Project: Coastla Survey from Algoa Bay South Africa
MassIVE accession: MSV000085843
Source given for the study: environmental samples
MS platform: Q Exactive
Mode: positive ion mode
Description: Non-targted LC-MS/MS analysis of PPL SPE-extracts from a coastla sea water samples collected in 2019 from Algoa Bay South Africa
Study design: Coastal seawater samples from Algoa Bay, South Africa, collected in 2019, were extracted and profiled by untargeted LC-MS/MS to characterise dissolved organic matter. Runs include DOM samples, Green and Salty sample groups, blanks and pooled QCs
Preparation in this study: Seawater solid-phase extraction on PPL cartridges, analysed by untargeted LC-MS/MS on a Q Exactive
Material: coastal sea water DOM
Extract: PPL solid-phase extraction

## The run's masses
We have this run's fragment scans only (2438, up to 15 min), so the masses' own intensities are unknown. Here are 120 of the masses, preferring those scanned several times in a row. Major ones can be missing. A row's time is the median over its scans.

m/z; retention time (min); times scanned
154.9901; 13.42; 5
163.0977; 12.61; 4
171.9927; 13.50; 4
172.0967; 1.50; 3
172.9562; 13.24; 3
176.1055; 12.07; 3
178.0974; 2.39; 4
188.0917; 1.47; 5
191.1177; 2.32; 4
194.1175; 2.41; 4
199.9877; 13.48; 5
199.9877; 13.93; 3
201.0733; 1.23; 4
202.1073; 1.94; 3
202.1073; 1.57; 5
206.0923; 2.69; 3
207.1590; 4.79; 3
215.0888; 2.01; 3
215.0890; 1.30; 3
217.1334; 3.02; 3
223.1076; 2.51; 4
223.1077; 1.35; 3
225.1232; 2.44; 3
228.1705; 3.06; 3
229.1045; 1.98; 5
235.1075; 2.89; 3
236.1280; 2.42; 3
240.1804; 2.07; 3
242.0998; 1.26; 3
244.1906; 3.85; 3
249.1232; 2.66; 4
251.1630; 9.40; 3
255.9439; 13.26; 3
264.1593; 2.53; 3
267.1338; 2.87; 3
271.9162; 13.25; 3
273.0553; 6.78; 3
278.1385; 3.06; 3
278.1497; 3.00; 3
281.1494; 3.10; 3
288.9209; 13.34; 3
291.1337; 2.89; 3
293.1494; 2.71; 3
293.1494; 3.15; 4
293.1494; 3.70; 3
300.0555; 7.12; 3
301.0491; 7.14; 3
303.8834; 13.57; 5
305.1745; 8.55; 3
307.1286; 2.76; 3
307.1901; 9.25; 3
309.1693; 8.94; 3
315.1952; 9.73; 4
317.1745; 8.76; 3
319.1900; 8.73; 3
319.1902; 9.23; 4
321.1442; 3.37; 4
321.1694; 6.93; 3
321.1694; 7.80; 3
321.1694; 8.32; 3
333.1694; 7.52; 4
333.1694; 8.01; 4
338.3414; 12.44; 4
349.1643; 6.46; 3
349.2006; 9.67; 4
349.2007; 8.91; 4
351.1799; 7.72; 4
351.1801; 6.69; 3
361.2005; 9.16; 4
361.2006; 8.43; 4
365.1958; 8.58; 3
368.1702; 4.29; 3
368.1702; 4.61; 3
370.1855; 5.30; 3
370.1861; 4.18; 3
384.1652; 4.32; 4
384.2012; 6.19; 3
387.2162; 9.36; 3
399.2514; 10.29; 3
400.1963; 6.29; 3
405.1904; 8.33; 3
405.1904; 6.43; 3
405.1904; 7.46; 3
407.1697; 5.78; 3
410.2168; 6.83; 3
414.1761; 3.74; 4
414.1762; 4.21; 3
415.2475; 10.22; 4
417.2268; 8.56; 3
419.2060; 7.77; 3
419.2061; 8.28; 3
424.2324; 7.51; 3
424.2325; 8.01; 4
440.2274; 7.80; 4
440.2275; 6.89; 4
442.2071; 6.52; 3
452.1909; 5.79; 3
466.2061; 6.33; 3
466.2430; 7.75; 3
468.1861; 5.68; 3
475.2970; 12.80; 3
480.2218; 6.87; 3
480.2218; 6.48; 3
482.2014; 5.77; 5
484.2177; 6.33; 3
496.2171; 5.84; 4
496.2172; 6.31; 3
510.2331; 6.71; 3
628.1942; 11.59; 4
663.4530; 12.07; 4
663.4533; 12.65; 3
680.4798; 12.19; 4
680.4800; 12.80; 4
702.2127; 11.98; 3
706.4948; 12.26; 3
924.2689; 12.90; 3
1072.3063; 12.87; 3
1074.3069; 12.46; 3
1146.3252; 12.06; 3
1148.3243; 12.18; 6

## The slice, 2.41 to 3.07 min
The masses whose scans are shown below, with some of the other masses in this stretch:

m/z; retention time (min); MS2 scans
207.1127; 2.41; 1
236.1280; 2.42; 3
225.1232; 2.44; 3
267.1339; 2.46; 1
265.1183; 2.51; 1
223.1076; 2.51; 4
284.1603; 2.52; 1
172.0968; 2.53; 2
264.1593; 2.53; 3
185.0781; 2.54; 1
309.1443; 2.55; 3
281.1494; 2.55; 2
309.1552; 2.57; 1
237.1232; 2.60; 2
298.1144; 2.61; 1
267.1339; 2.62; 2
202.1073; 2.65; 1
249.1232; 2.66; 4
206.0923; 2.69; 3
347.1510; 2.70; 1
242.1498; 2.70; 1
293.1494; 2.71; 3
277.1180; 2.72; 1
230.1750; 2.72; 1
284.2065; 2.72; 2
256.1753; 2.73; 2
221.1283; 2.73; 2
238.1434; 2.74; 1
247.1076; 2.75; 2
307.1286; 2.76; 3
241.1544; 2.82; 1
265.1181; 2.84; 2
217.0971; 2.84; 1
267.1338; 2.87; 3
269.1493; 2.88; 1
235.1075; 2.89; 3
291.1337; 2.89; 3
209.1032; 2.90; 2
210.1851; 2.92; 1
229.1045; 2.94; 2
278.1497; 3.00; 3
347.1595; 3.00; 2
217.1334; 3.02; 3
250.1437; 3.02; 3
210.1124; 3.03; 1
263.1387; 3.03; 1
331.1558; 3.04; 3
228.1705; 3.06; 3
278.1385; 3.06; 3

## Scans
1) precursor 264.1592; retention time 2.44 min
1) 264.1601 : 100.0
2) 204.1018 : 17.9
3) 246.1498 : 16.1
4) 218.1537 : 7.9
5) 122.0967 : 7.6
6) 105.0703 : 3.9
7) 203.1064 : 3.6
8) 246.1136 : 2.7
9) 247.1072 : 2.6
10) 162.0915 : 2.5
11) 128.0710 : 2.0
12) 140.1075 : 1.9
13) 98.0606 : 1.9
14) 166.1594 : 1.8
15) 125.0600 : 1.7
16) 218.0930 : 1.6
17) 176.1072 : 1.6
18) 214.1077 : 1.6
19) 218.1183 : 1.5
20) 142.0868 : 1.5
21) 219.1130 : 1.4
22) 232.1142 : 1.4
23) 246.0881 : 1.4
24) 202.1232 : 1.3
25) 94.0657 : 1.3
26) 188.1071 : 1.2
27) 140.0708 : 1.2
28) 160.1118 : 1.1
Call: Composition C15H22NO3+; not identified further.
Peak formulas, by exact mass:
  94.0657: C6H8N+
  98.0606: C5H8NO+
  105.0703: C8H9+
  122.0967: C8H12N+
  125.0600: C7H9O2+
  128.0710: C6H10NO2+
  140.0708: C7H10NO2+
  140.1075: C8H14NO+
  142.0868: C7H12NO2+
  160.1118: C11H14N+
  162.0915: C10H12NO+
  166.1594: C11H20N+
  176.1072: C11H14NO+
  188.1071: C12H14NO+
  202.1232: C13H16NO+
  203.1064: C13H15O2+
  204.1018: C12H14NO2+
  218.1183: C13H16NO2+
  218.1537: C14H20NO+
  246.1498: C15H20NO2+
  264.1601: C15H22NO3+ (precursor)

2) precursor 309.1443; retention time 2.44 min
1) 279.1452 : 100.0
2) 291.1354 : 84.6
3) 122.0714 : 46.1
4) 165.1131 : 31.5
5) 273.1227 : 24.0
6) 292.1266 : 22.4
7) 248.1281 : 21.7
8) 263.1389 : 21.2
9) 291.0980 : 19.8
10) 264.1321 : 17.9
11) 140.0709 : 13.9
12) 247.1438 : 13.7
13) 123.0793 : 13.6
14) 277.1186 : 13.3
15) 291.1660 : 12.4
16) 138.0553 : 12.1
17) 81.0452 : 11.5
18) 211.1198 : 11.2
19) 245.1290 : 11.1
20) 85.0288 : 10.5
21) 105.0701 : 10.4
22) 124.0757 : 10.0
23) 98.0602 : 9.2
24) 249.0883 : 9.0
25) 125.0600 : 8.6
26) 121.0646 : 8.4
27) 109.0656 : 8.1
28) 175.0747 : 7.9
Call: Losses from the precursor: CH4O to 277.1186, 2 H2O to 273.1227, CH2O2 to 263.1389, CH2O2 + H2O to 245.1290. Fragments with one fitting formula: 165.1131 C8H13N4+, 140.0709 C7H10NO2+, 138.0553 C7H8NO2+, 125.0600 C7H9O2+, 124.0757 C7H10NO+, 122.0714 C6H8N3+, 121.0646 C8H9O+, 105.0701 C8H9+, 98.0602 C5H8NO+, 85.0288 C4H5O2+, 81.0452 C4H5N2+.

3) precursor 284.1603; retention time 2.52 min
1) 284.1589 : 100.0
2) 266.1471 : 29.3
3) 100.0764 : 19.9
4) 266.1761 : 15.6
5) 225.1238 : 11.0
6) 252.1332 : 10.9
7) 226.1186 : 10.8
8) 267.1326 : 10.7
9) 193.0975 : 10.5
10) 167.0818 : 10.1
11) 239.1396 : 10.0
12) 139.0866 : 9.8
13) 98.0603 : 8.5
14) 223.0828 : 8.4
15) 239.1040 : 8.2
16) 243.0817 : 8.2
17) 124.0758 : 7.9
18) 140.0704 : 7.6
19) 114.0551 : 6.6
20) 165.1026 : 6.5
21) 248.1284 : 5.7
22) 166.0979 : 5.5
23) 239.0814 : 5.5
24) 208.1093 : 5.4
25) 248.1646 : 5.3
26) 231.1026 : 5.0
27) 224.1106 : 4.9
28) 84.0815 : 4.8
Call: Losses from the precursor: CH3NO to 239.1396, C2H7N to 239.1040, C3H9NO2 to 193.0975. Fragments with one fitting formula: 167.0818 C8H11N2O2+, 166.0979 C8H12N3O+, 165.1026 C9H13N2O+, 140.0704 C7H10NO2+, 139.0866 C7H11N2O+, 124.0758 C7H10NO+, 114.0551 C5H8NO2+, 98.0603 C5H8NO+.

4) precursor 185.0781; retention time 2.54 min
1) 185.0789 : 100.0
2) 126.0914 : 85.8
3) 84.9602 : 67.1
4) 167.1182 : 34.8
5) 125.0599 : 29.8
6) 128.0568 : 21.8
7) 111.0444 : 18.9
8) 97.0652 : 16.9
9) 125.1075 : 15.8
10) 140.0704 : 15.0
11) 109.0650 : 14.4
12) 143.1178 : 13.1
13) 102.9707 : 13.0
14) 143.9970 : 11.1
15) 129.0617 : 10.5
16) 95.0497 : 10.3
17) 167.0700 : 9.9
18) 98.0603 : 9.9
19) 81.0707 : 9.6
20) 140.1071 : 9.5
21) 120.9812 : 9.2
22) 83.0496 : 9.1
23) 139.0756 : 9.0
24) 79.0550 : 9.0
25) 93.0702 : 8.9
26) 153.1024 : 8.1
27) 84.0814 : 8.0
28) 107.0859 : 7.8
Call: Fragments with one fitting formula: 140.0704 C7H10NO2+, 111.0444 C6H7O2+.

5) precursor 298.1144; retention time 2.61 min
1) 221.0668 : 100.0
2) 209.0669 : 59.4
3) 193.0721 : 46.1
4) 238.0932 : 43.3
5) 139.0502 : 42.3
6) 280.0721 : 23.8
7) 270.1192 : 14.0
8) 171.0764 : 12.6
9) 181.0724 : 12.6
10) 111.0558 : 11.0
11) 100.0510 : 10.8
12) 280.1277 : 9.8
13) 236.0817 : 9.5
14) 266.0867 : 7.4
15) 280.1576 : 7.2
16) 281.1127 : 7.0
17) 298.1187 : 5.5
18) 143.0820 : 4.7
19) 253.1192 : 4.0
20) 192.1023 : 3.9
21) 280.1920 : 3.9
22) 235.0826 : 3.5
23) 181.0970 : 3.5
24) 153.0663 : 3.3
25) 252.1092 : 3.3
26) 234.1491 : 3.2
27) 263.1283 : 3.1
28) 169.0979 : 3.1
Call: Composition C11H16N5O5+; not identified further.
Peak formulas, by exact mass:
  100.0510: C3H6N3O+
  111.0558: C5H7N2O+
  139.0502: C6H7N2O2+
  143.0820: C6H11N2O2+
  171.0764: C7H11N2O3+
  181.0724: C7H9N4O2+
  193.0721: C8H9N4O2+
  209.0669: C8H9N4O3+
  221.0668: C9H9N4O3+
  238.0932: C9H12N5O3+
  270.1192: C10H16N5O4+

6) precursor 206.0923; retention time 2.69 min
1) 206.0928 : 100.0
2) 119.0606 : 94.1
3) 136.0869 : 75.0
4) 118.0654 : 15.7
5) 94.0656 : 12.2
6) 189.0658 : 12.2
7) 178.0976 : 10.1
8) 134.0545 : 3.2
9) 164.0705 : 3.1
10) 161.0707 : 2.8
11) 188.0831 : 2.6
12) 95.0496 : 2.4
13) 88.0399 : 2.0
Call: Composition C10H12N3O2+; not identified further.
Peak formulas, by exact mass:
  94.0656: C6H8N+
  118.0654: C8H8N+
  119.0606: C7H7N2+
  136.0869: C7H10N3+
  178.0976: C9H12N3O+
  189.0658: C10H9N2O2+
  206.0928: C10H12N3O2+ (precursor)

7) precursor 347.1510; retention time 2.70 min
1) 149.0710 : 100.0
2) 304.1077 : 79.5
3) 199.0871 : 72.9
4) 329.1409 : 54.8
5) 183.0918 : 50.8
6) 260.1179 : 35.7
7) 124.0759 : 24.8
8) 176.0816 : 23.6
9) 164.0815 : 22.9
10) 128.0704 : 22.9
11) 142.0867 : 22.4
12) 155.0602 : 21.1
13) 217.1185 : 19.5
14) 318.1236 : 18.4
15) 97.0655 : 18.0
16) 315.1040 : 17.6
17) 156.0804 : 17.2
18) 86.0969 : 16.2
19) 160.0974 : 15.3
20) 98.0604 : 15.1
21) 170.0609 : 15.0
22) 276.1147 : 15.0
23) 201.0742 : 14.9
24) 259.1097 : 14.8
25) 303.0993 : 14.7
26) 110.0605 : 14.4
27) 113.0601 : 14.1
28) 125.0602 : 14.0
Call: Losses from the precursor: H2O to 329.1409. Fragments with one fitting formula: 164.0815 C8H10N3O+, 142.0867 C7H12NO2+, 128.0704 C6H10NO2+, 125.0602 C7H9O2+, 124.0759 C7H10NO+, 113.0601 C6H9O2+, 110.0605 C6H8NO+, 98.0604 C5H8NO+, 86.0969 C5H12N+. Commonly read as 86.0969 (leucine or isoleucine immonium), though other structures fit.

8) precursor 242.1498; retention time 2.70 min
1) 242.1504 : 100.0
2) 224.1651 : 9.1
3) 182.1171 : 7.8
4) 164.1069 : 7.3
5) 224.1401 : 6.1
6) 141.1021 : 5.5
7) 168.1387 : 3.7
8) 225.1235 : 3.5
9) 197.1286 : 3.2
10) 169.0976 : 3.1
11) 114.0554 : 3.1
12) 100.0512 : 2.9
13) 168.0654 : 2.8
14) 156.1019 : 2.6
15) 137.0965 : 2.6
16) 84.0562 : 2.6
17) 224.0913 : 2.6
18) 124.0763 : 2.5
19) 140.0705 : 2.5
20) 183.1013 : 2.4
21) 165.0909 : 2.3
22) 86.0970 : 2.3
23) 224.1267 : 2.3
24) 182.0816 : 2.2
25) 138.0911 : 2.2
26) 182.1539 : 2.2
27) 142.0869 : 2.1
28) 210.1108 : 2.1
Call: Best ion formula, uncertain: C11H20N3O3+.
Peak formulas, by exact mass:
  84.0562: C3H6N3+
  86.0970: C5H12N+
  100.0512: C3H6N3O+
  114.0554: C5H8NO2+
  124.0763: C7H10NO+
  137.0965: C9H13O+
  138.0911: C8H12NO+
  140.0705: C7H10NO2+
  141.1021: C7H13N2O+
  142.0869: C7H12NO2+
  156.1019: C8H14NO2+
  164.1069: C10H14NO+
  165.0909: C10H13O2+
  168.0654: C8H10NO3+
  168.1387: C10H18NO+
  169.0976: C8H13N2O2+
  182.0816: C9H12NO3+
  182.1171: C10H16NO2+
  183.1013: C10H15O3+
  197.1286: C10H17N2O2+
  224.1401: C11H18N3O2+
  225.1235: C11H17N2O3+
  242.1504: C11H20N3O3+ (precursor)

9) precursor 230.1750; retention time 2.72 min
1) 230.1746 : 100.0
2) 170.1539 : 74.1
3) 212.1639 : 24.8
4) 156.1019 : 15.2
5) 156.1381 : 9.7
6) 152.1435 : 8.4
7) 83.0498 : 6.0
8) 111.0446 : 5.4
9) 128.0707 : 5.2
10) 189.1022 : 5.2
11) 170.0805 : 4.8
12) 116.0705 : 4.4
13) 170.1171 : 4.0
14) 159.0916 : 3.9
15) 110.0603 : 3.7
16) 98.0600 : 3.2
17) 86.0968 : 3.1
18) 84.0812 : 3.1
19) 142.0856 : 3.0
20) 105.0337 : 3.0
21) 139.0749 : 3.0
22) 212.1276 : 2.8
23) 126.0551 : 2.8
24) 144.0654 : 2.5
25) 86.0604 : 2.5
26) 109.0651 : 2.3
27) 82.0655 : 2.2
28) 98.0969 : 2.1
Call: Likely formula C12H23NO3 ([M+H]+, ion C12H24NO3+).
Peak formulas, by exact mass:
  83.0498: C5H7O+
  84.0812: C5H10N+
  86.0968: C5H12N+
  98.0600: C5H8NO+
  105.0337: C7H5O+
  110.0603: C6H8NO+
  111.0446: C6H7O2+
  116.0705: C5H10NO2+
  128.0707: C6H10NO2+
  142.0856: C7H12NO2+
  152.1435: C10H18N+
  156.1019: C8H14NO2+
  156.1381: C9H18NO+
  170.1171: C9H16NO2+
  170.1539: C10H20NO+
  212.1639: C12H22NO2+
  230.1746: C12H24NO3+ (precursor)

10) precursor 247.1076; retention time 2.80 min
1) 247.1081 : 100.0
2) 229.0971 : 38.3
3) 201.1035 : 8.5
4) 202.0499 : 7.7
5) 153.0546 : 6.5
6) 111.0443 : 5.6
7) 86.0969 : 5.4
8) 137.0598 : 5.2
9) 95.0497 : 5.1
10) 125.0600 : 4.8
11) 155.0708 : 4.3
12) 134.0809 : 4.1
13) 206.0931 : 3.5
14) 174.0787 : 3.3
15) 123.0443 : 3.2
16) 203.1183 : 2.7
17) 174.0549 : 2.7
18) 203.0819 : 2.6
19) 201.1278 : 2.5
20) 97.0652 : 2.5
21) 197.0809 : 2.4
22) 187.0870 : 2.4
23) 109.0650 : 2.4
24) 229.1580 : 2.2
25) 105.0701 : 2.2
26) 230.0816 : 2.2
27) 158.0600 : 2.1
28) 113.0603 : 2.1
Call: Composition C13H15N2O3+; not identified further.
Peak formulas, by exact mass:
  95.0497: C6H7O+
  97.0652: C6H9O+
  105.0701: C8H9+
  109.0650: C7H9O+
  111.0443: C6H7O2+
  113.0603: C6H9O2+
  123.0443: C7H7O2+
  125.0600: C7H9O2+
  137.0598: C8H9O2+
  153.0546: C8H9O3+
  155.0708: C8H11O3+
  158.0600: C10H8NO+
  174.0549: C10H8NO2+
  187.0870: C11H11N2O+
  202.0499: C11H8NO3+
  203.0819: C11H11N2O2+
  203.1183: C12H15N2O+
  229.0971: C13H13N2O2+
  230.0816: C13H12NO3+
  247.1081: C13H15N2O3+ (precursor)

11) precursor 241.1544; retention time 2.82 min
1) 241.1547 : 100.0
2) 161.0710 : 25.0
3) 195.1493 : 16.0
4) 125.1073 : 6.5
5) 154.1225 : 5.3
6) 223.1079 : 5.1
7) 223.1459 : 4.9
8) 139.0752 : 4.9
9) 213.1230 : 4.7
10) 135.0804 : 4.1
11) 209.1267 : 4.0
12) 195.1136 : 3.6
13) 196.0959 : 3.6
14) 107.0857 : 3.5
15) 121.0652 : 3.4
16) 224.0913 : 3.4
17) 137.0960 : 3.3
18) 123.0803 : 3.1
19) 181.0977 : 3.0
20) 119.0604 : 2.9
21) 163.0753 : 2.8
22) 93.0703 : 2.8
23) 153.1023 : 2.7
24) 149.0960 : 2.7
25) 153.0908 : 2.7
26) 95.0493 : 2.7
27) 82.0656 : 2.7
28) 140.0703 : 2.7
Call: Composition C12H21N2O3+; not identified further.
Peak formulas, by exact mass:
  82.0656: C5H8N+
  93.0703: C7H9+
  95.0493: C6H7O+
  107.0857: C8H11+
  119.0604: C7H7N2+
  121.0652: C8H9O+
  125.1073: C7H13N2+
  137.0960: C9H13O+
  139.0752: C8H11O2+
  140.0703: C7H10NO2+
  153.0908: C9H13O2+
  153.1023: C8H13N2O+
  154.1225: C9H16NO+
  161.0710: C9H9N2O+
  181.0977: C9H13N2O2+
  195.1136: C10H15N2O2+
  195.1493: C11H19N2O+
  213.1230: C10H17N2O3+
  241.1547: C12H21N2O3+ (precursor)

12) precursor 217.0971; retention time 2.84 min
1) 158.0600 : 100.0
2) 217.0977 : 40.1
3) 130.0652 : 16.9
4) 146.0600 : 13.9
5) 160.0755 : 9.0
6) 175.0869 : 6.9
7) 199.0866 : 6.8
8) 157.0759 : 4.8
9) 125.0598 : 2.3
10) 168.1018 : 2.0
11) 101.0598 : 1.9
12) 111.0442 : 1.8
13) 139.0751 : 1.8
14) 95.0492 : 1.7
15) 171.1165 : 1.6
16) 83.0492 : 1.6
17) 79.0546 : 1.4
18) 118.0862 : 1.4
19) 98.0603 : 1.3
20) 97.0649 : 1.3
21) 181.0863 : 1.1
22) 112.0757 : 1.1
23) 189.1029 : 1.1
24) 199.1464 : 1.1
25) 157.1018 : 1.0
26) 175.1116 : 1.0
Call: Composition C12H13N2O2+; not identified further.
Peak formulas, by exact mass:
  130.0652: C9H8N+
  146.0600: C9H8NO+
  157.0759: C10H9N2+
  158.0600: C10H8NO+
  160.0755: C10H10NO+
  175.0869: C10H11N2O+
  199.0866: C12H11N2O+
  217.0977: C12H13N2O2+ (precursor)

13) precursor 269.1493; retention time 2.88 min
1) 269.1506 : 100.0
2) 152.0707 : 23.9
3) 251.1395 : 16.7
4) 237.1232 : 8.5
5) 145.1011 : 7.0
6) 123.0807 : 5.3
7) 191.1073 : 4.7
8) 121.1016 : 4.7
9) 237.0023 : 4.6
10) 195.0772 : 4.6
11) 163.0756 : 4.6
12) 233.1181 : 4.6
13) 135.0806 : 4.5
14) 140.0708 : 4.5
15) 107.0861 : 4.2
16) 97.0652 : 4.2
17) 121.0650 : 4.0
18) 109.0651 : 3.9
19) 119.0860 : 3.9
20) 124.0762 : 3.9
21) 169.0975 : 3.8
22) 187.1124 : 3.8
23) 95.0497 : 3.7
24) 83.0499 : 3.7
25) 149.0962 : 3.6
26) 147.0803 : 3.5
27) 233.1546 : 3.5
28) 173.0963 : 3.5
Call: Composition C13H21N2O4+; not identified further.
Peak formulas, by exact mass:
  83.0499: C5H7O+
  95.0497: C6H7O+
  97.0652: C6H9O+
  107.0861: C8H11+
  109.0651: C7H9O+
  119.0860: C9H11+
  121.0650: C8H9O+
  124.0762: C7H10NO+
  140.0708: C7H10NO2+
  147.0803: C10H11O+
  152.0707: C8H10NO2+
  163.0756: C10H11O2+
  169.0975: C8H13N2O2+
  191.1073: C12H15O2+
  195.0772: C9H11N2O3+
  237.1232: C12H17N2O3+
  251.1395: C13H19N2O3+
  269.1506: C13H21N2O4+ (precursor)
Possible structures for C13H20N2O4 [M+H]+ (probability):
  Cc1ncc(CO)c(CNC(C(=O)O)C(C)C)c1O (0.15)
  Cc1cc(=O)c(O)c(CNC(C(=O)O)C(C)C)n1C (in silico) (0.03)
  not listed (0.82)

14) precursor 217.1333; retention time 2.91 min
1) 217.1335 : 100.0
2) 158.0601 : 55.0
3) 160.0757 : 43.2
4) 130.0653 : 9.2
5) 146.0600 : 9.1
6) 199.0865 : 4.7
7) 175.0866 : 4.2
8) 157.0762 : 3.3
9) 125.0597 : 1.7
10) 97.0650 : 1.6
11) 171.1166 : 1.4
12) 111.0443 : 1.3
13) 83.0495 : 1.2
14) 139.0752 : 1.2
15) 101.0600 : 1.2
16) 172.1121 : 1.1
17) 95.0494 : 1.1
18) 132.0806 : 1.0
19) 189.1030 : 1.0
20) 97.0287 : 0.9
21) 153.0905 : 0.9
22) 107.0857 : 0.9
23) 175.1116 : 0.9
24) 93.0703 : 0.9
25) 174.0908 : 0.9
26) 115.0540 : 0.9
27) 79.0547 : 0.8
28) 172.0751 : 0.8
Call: Likely formula C13H16N2O ([M+H]+, ion C13H17N2O+).
Peak formulas, by exact mass:
  130.0653: C9H8N+
  146.0600: C9H8NO+
  157.0762: C10H9N2+
  158.0601: C10H8NO+
  160.0757: C10H10NO+
  175.0866: C10H11N2O+
  217.1335: C13H17N2O+ (precursor)

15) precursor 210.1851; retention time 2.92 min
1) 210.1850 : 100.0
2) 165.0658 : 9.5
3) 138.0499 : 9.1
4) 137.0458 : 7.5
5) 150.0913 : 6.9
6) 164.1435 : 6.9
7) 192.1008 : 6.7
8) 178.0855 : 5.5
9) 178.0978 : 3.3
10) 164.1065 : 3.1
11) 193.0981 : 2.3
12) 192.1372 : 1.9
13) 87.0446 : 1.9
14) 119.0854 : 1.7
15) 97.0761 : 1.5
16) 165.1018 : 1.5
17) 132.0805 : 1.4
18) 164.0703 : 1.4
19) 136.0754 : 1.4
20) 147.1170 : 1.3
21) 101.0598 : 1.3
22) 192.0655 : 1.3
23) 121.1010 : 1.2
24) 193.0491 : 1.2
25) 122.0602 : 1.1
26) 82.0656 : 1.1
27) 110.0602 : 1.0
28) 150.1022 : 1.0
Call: Losses from the precursor: C2H6O to 164.1435. Fragments with one fitting formula: 164.1435 C11H18N+, 110.0602 C6H8NO+, 82.0656 C5H8N+.

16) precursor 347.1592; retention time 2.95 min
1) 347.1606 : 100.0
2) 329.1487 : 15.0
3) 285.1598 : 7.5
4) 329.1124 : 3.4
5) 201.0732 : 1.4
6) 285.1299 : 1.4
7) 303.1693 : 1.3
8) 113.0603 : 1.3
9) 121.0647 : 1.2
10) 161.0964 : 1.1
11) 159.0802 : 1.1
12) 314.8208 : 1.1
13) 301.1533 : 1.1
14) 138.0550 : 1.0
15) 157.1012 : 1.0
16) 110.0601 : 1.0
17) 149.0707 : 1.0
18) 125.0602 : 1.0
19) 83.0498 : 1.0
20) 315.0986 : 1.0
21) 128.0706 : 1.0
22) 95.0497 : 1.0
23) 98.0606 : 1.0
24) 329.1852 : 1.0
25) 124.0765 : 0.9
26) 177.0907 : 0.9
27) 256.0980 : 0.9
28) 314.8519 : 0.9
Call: Best ion formula, uncertain: C18H23N2O5+. This scan alone may not settle the call.

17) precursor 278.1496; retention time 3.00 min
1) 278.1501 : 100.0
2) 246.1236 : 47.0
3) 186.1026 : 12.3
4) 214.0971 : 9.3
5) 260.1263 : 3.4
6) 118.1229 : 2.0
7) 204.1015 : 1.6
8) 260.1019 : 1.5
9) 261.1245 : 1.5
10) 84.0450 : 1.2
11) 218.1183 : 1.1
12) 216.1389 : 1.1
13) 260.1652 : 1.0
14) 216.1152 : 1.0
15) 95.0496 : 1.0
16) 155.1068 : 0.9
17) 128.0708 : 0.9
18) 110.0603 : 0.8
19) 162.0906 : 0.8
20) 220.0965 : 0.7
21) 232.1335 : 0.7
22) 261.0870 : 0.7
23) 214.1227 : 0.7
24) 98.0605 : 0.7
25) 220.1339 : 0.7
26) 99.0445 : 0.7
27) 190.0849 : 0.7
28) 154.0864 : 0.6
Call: Best ion formula, uncertain: C14H20N3O3+.
Peak formulas, by exact mass:
  118.1229: C6H16NO+
  186.1026: C11H12N3+
  214.0971: C12H12N3O+
  246.1236: C13H16N3O2+
  278.1501: C14H20N3O3+ (precursor)

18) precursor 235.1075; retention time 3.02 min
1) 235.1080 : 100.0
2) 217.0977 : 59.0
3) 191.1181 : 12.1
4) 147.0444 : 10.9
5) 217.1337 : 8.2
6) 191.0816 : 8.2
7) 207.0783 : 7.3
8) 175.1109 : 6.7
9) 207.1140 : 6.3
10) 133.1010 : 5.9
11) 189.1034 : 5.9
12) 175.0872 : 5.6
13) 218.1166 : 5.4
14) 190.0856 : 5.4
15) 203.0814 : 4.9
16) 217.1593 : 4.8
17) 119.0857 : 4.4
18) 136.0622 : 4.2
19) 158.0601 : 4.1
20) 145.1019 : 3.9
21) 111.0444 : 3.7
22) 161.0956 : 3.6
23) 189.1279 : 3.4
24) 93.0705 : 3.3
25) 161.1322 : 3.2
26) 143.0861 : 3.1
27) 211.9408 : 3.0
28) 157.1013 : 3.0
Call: Composition C12H15N2O3+; not identified further.
Peak formulas, by exact mass:
  93.0705: C7H9+
  111.0444: C6H7O2+
  119.0857: C9H11+
  143.0861: C11H11+
  147.0444: C9H7O2+
  158.0601: C10H8NO+
  175.0872: C10H11N2O+
  190.0856: C11H12NO2+
  191.0816: C10H11N2O2+
  191.1181: C11H15N2O+
  203.0814: C11H11N2O2+
  217.0977: C12H13N2O2+
  235.1080: C12H15N2O3+ (precursor)

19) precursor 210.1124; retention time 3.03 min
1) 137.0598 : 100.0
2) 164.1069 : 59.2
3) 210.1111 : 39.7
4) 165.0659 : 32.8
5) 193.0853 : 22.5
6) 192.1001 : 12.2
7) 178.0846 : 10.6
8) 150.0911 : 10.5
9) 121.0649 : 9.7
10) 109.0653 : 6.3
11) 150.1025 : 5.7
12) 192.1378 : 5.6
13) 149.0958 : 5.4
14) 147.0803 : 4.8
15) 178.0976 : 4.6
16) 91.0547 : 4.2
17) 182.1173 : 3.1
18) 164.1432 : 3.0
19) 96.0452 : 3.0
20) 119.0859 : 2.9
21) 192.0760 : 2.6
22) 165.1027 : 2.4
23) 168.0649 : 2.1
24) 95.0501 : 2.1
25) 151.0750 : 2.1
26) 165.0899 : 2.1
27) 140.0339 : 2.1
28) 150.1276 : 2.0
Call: Likely formula C11H15NO3 ([M+H]+, ion C11H16NO3+).
Peak formulas, by exact mass:
  91.0547: C7H7+
  109.0653: C7H9O+
  121.0649: C8H9O+
  137.0598: C8H9O2+
  147.0803: C10H11O+
  150.0911: C9H12NO+
  164.1069: C10H14NO+
  193.0853: C11H13O3+
  210.1111: C11H16NO3+ (precursor)

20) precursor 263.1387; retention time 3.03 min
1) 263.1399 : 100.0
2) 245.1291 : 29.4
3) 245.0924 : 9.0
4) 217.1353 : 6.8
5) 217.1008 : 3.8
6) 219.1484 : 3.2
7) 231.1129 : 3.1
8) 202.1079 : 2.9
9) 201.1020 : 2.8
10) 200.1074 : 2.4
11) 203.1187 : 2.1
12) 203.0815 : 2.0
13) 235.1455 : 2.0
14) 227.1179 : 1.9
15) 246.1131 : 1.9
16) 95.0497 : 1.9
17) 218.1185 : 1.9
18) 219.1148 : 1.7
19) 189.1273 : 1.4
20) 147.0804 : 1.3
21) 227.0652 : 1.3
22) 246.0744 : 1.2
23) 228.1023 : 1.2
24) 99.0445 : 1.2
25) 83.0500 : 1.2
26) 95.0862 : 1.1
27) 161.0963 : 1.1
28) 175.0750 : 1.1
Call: Composition C14H19N2O3+; not identified further.
Peak formulas, by exact mass:
  83.0500: C5H7O+
  95.0497: C6H7O+
  99.0445: C5H7O2+
  147.0804: C10H11O+
  189.1273: C13H17O+
  200.1074: C13H14NO+
  201.1020: C12H13N2O+
  203.0815: C11H11N2O2+
  203.1187: C12H15N2O+
  218.1185: C13H16NO2+
  219.1484: C13H19N2O+
  227.1179: C14H15N2O+
  228.1023: C14H14NO2+
  231.1129: C13H15N2O2+
  245.1291: C14H17N2O2+
  246.1131: C14H16NO3+
  263.1399: C14H19N2O3+ (precursor)

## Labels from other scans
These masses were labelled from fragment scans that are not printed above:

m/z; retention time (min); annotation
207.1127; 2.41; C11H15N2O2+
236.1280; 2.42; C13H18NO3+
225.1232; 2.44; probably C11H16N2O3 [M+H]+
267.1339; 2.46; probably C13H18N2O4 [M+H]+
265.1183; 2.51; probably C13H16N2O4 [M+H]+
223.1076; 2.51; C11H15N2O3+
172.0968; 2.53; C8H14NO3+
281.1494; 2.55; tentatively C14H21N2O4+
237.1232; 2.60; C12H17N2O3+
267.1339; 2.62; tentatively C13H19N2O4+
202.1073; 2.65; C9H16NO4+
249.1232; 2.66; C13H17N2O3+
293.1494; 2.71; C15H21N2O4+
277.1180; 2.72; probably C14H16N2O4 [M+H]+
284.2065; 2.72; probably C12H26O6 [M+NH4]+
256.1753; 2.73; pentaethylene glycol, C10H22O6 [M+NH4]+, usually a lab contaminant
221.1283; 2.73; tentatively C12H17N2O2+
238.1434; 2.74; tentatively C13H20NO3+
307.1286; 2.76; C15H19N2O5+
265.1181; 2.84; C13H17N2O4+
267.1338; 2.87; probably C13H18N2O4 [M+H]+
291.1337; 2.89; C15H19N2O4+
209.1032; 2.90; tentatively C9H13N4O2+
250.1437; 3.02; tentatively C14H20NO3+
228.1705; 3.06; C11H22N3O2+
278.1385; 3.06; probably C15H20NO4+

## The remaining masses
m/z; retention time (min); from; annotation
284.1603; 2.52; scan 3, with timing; probably [M+NH4]+ of the molecule that gives 267.1339 (C13H18N2O4)
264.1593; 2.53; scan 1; C15H22NO3+
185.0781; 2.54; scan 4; unassigned
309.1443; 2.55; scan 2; unassigned
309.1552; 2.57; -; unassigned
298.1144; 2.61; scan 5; C11H16N5O5+
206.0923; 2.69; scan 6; C10H12N3O2+
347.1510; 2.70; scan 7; unassigned
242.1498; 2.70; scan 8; tentatively C11H20N3O3+
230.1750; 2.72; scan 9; probably C12H23NO3 [M+H]+
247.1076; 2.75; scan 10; C13H15N2O3+
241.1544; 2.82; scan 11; C12H21N2O3+
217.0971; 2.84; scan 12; C12H13N2O2+
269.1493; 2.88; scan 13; C13H21N2O4+
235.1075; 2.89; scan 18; C12H15N2O3+
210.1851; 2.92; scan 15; unassigned
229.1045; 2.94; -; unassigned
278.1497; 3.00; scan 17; tentatively C14H20N3O3+
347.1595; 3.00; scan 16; tentatively C18H23N2O5+
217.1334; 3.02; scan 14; probably C13H16N2O [M+H]+
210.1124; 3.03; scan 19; probably C11H15NO3 [M+H]+
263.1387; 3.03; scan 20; C14H19N2O3+
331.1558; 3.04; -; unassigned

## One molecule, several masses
- At 2.46 min, 2 masses probably come from one molecule, C13H18N2O4: 267.1339 [M+H]+ and 284.1603 [M+NH4]+.